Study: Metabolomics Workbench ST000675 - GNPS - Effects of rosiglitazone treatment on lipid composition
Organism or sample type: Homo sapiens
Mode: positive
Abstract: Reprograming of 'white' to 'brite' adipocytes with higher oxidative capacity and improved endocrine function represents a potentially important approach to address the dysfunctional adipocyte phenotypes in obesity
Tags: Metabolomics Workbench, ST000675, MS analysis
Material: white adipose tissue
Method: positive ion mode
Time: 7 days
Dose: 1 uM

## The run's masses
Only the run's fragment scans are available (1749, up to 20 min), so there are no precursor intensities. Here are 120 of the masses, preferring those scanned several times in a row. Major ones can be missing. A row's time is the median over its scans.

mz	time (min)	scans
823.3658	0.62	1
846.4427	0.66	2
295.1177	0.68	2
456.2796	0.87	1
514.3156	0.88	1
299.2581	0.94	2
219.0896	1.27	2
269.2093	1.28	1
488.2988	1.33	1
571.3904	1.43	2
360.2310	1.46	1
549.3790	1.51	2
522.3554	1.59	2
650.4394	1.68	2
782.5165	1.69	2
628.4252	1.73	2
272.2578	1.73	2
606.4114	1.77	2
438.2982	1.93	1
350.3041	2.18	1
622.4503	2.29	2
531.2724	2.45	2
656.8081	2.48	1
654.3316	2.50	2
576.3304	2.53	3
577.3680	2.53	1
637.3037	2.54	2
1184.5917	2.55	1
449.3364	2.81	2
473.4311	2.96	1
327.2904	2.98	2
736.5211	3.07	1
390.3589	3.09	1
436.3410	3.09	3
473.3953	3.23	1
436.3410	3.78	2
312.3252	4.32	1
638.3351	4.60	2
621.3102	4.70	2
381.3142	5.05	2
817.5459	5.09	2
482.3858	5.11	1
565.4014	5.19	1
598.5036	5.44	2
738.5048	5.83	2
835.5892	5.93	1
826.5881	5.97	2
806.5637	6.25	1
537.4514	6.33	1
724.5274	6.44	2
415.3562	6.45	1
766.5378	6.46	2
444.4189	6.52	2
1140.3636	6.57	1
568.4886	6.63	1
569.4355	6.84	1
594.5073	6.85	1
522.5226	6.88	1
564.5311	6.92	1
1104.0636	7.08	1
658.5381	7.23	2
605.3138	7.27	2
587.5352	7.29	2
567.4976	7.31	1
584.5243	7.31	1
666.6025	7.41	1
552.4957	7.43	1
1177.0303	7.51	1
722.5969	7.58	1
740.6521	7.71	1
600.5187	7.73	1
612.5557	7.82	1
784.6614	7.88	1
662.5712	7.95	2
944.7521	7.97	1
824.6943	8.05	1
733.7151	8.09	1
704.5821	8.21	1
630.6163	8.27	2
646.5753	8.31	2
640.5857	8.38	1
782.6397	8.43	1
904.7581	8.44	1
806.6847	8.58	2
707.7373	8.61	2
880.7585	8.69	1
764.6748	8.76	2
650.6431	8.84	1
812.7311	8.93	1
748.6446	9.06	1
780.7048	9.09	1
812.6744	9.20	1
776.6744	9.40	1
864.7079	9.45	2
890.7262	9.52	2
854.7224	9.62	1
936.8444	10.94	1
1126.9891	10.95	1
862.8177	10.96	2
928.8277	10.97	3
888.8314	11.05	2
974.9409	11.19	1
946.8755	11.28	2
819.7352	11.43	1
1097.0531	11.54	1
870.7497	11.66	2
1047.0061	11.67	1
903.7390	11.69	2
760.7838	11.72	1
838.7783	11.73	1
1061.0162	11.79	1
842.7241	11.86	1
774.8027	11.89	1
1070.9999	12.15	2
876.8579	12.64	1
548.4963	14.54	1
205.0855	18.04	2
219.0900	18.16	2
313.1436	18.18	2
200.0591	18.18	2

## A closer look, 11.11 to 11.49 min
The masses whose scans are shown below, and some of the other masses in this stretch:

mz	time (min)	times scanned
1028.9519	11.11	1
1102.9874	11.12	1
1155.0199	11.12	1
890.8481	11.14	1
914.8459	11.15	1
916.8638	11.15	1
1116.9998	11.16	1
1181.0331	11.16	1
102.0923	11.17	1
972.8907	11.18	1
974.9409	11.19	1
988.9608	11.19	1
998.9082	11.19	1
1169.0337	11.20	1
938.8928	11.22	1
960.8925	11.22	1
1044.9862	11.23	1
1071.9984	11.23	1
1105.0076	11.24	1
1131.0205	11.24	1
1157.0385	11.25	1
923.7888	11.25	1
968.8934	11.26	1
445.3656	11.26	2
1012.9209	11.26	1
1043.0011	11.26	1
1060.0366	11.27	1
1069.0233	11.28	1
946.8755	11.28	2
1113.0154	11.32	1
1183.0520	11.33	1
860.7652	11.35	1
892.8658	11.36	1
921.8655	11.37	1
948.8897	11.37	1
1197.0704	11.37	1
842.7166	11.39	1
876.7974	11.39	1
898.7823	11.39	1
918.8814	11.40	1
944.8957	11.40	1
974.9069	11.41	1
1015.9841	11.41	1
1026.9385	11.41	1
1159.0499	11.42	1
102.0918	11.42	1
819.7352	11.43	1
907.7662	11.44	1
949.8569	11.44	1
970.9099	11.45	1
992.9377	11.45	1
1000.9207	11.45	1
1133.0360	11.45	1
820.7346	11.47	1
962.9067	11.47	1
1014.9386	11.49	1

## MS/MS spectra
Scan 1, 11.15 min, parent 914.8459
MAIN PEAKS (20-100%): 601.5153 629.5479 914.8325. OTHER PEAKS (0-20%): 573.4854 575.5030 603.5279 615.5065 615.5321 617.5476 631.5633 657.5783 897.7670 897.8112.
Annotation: Tentative composition C59H112NO5+.

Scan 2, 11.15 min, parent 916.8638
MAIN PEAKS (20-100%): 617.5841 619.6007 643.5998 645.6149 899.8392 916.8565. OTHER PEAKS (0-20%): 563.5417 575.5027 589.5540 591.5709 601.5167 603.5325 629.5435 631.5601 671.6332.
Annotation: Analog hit: TG 56:2 | [M+NH4]+ | delta -15.9949 | -O. (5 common, 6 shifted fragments) Likely C59H110O5, observed as [M+NH4]+. The link is tentative.

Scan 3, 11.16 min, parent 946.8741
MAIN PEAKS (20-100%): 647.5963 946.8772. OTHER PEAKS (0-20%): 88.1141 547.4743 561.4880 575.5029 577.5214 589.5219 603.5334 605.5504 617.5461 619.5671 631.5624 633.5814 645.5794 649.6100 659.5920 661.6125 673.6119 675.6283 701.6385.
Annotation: Ion formula C60H116NO6+; adduct and structure open. Class: Glycerolipids.

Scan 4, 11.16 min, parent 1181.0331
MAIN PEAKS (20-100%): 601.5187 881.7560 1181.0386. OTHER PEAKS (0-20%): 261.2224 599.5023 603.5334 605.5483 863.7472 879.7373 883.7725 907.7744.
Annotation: Tentative composition C75H138NO8+. Class: Glycerolipids.

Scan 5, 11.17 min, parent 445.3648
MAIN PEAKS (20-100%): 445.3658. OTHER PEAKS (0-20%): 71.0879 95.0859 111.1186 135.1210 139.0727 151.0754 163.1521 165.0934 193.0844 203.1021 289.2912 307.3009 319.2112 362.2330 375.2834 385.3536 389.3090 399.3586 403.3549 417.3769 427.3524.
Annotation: Precursor loses C2H2O to 403.3549. Tentative composition C29H49O3+. This scan alone may not settle the call.

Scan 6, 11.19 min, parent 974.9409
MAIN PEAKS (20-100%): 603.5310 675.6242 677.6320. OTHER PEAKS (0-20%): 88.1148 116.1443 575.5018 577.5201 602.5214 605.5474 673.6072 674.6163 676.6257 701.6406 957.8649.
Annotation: Tentative composition C63H124NO5+.

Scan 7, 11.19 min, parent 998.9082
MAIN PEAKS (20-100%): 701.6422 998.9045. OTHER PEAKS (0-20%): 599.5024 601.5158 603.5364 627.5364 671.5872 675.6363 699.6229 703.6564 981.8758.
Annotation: Ion formula C64H120NO6+; adduct and structure open. Class: Glycerolipids.

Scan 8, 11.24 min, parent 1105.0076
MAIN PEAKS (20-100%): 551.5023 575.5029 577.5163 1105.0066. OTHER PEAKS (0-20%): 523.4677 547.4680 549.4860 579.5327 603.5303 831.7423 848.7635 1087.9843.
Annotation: Ion formula C69H134NO8+; adduct and structure open. Some main peaks are unassigned, so the spectrum may be mixed.

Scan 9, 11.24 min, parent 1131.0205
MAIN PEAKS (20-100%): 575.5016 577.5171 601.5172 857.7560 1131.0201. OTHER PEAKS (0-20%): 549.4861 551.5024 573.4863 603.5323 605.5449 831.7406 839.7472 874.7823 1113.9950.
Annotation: C71H136NO8+; most likely C71H132O8 as [M+NH4]+. No structure assigned. Some main peaks are unassigned, so the spectrum may be mixed.

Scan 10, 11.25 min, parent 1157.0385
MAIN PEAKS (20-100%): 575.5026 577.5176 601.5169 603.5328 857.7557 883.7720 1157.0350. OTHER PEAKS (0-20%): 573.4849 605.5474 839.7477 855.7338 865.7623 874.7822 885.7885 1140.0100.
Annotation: C73H138NO8+; most likely C73H134O8 as [M+NH4]+. No structure assigned.

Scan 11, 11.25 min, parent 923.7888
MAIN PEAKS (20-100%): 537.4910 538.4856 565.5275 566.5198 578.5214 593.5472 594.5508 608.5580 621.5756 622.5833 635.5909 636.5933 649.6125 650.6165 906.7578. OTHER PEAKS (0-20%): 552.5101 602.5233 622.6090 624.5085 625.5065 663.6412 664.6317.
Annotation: Tentative composition C59H104NO6+. The selected precursor is its M+1 isotope peak.

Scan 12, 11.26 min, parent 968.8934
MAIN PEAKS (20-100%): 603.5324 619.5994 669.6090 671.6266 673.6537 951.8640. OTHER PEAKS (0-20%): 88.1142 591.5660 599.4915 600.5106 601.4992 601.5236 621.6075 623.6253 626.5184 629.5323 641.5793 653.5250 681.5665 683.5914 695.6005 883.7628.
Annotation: Tentative composition C63H118NO5+. This ion alone may not settle the call.

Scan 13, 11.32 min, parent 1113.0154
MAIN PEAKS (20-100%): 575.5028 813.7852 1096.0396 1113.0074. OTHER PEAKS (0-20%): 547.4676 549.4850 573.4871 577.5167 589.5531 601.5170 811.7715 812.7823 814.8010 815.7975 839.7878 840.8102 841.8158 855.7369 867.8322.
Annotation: Tentative composition C71H134NO7+. This ion alone may not settle the call.

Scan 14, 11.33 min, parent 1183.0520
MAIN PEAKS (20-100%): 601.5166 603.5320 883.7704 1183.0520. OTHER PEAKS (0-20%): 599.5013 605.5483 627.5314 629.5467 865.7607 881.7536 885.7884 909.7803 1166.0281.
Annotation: C75H140NO8+; most likely C75H136O8 as [M+NH4]+. No structure assigned.

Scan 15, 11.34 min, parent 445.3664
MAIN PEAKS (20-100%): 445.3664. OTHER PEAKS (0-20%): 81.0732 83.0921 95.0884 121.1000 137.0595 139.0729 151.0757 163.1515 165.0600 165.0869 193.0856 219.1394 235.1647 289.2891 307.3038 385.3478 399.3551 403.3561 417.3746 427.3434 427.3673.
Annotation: Precursor loses CO to 417.3746, C2H2O to 403.3561, C2H4O2 to 385.3478. Tentative composition C29H49O3+. This scan alone may not settle the call.

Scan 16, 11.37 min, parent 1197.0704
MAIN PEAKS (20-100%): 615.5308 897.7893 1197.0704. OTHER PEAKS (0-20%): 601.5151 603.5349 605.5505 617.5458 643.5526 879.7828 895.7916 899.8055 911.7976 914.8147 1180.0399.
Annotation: Tentatively CCCCCCCCC=CCCCCCCCC(=O)OCC(OC(=O)CCCCCCCC=CCCCCCCCC)C(COC(=O)CCCCCCCC=CCCCCCCCC)OC(=O)CCCCCCCC=CCCCCCCCC or a related isomer (C76H138O8, [M+NH4]+).

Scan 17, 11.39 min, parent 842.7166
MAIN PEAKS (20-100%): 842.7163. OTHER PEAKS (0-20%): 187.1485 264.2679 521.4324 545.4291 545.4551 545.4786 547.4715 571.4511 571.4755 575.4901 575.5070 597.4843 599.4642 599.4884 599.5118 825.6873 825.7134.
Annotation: Ion formula C53H96NO6+; adduct and structure open. Class: Glycerolipids.

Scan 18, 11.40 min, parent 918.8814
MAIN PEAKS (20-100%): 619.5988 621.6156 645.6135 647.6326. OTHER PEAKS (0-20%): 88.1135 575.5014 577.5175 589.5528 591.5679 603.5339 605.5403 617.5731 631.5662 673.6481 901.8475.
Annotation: Tentative composition C59H116NO5+.

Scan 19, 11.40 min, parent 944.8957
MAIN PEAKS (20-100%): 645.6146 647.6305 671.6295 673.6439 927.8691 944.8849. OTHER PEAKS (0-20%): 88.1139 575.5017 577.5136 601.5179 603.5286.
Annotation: Precursor loses NH3 to 927.8691. Tentative composition C61H118NO5+.

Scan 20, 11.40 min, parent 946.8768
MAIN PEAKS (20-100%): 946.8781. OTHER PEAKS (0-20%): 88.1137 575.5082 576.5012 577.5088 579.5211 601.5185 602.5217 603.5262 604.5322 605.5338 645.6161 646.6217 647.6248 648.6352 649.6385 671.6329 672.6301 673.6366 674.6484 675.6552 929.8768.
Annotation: Tentative composition C60H116NO6+. Class: Glycerolipids.

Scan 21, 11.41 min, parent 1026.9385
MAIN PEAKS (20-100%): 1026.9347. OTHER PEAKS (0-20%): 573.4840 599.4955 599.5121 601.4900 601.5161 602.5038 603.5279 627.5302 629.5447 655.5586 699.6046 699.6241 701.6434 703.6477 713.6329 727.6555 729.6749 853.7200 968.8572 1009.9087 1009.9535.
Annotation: C66H124NO6+; most likely C66H120O6 as [M+NH4]+. No structure assigned. Class: Glycerolipids.

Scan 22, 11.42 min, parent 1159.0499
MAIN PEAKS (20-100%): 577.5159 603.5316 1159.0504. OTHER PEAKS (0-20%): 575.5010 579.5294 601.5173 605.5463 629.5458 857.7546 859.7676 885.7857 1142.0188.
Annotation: Ion formula C73H140NO8+; adduct and structure open.

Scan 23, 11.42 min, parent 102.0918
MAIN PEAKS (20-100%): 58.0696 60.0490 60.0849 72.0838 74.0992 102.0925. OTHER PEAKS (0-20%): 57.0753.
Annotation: Tentative composition C5H12NO+.

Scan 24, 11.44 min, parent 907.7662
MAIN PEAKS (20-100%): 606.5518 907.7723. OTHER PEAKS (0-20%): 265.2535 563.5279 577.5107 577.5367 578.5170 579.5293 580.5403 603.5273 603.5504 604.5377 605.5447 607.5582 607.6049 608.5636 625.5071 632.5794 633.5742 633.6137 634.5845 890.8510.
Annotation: Tentative composition C57H104NaO6+.

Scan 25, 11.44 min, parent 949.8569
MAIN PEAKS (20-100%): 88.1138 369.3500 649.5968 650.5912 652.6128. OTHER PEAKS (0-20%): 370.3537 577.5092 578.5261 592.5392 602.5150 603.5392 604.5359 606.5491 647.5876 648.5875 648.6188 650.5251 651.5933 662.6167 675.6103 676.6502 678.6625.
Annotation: Tentative composition C61H114NaO5+. This ion alone may not settle the call.

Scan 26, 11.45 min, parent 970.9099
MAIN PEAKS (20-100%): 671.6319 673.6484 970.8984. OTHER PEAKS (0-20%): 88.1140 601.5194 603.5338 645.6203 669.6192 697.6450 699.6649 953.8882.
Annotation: Precursor loses NH3 to 953.8882. Tentative composition C63H120NO5+. This ion alone may not settle the call.

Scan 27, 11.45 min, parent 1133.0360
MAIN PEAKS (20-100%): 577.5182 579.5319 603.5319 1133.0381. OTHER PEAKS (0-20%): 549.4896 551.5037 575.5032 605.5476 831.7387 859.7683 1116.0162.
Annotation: Ion formula C71H138NO8+; adduct and structure open.

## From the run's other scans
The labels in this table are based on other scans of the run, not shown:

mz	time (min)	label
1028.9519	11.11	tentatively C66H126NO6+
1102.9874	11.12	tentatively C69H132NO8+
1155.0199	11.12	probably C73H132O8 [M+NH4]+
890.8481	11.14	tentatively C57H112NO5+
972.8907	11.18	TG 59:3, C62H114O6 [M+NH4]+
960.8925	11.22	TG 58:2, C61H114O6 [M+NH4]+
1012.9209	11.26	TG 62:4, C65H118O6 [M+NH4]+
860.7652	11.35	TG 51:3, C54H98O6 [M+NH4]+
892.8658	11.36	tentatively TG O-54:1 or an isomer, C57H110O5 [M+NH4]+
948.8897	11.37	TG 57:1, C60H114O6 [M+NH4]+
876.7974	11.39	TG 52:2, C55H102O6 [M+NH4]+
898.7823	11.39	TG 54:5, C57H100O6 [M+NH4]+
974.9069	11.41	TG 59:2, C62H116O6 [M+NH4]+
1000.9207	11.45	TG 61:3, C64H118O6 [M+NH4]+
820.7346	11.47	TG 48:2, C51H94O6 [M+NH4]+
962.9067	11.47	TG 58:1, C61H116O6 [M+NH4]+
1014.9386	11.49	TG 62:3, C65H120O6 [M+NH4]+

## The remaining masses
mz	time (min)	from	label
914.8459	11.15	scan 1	tentatively C59H112NO5+
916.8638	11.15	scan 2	probably C59H110O5 [M+NH4]+
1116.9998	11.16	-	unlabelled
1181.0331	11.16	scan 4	tentatively C75H138NO8+
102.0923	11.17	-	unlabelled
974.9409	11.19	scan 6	tentatively C63H124NO5+
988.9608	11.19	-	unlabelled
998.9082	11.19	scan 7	C64H120NO6+
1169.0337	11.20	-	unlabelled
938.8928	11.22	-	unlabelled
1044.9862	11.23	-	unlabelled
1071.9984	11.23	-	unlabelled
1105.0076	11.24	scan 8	probably C69H134NO8+ (the spectrum may be mixed)
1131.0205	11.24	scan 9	probably C71H132O8 [M+NH4]+ (the spectrum may be mixed)
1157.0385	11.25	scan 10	probably C73H134O8 [M+NH4]+
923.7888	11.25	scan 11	perhaps an isotope peak of C59H104NO6+
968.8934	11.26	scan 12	tentatively C63H118NO5+
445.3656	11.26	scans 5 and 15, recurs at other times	tentatively C29H49O3+ (perhaps background, or a peak's tail)
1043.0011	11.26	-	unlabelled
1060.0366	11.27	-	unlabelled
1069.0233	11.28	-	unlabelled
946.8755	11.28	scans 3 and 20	C60H116NO6+
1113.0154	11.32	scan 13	tentatively C71H134NO7+
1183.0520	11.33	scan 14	probably C75H136O8 [M+NH4]+
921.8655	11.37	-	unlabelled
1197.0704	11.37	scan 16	tentatively CCCCCCCCC=CCCCCCCCC(=O)OCC(OC(=O)CCCCCCCC=CCCCCCCCC)C(COC(=O)CCCCCCCC=CCCCCCCCC)OC(=O)CCCCCCCC=CCCCCCCCC or an isomer, C76H138O8 [M+NH4]+
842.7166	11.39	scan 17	C53H96NO6+
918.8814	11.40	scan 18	tentatively C59H116NO5+
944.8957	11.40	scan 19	tentatively C61H118NO5+
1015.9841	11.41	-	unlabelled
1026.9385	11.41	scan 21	probably C66H120O6 [M+NH4]+
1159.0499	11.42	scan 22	probably C73H140NO8+
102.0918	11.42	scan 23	tentatively C5H12NO+
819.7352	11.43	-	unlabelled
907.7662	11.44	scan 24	tentatively C57H104NaO6+
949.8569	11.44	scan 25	tentatively C61H114NaO5+
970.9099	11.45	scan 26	tentatively C63H120NO5+
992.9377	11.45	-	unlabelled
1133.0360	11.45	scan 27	probably C71H138NO8+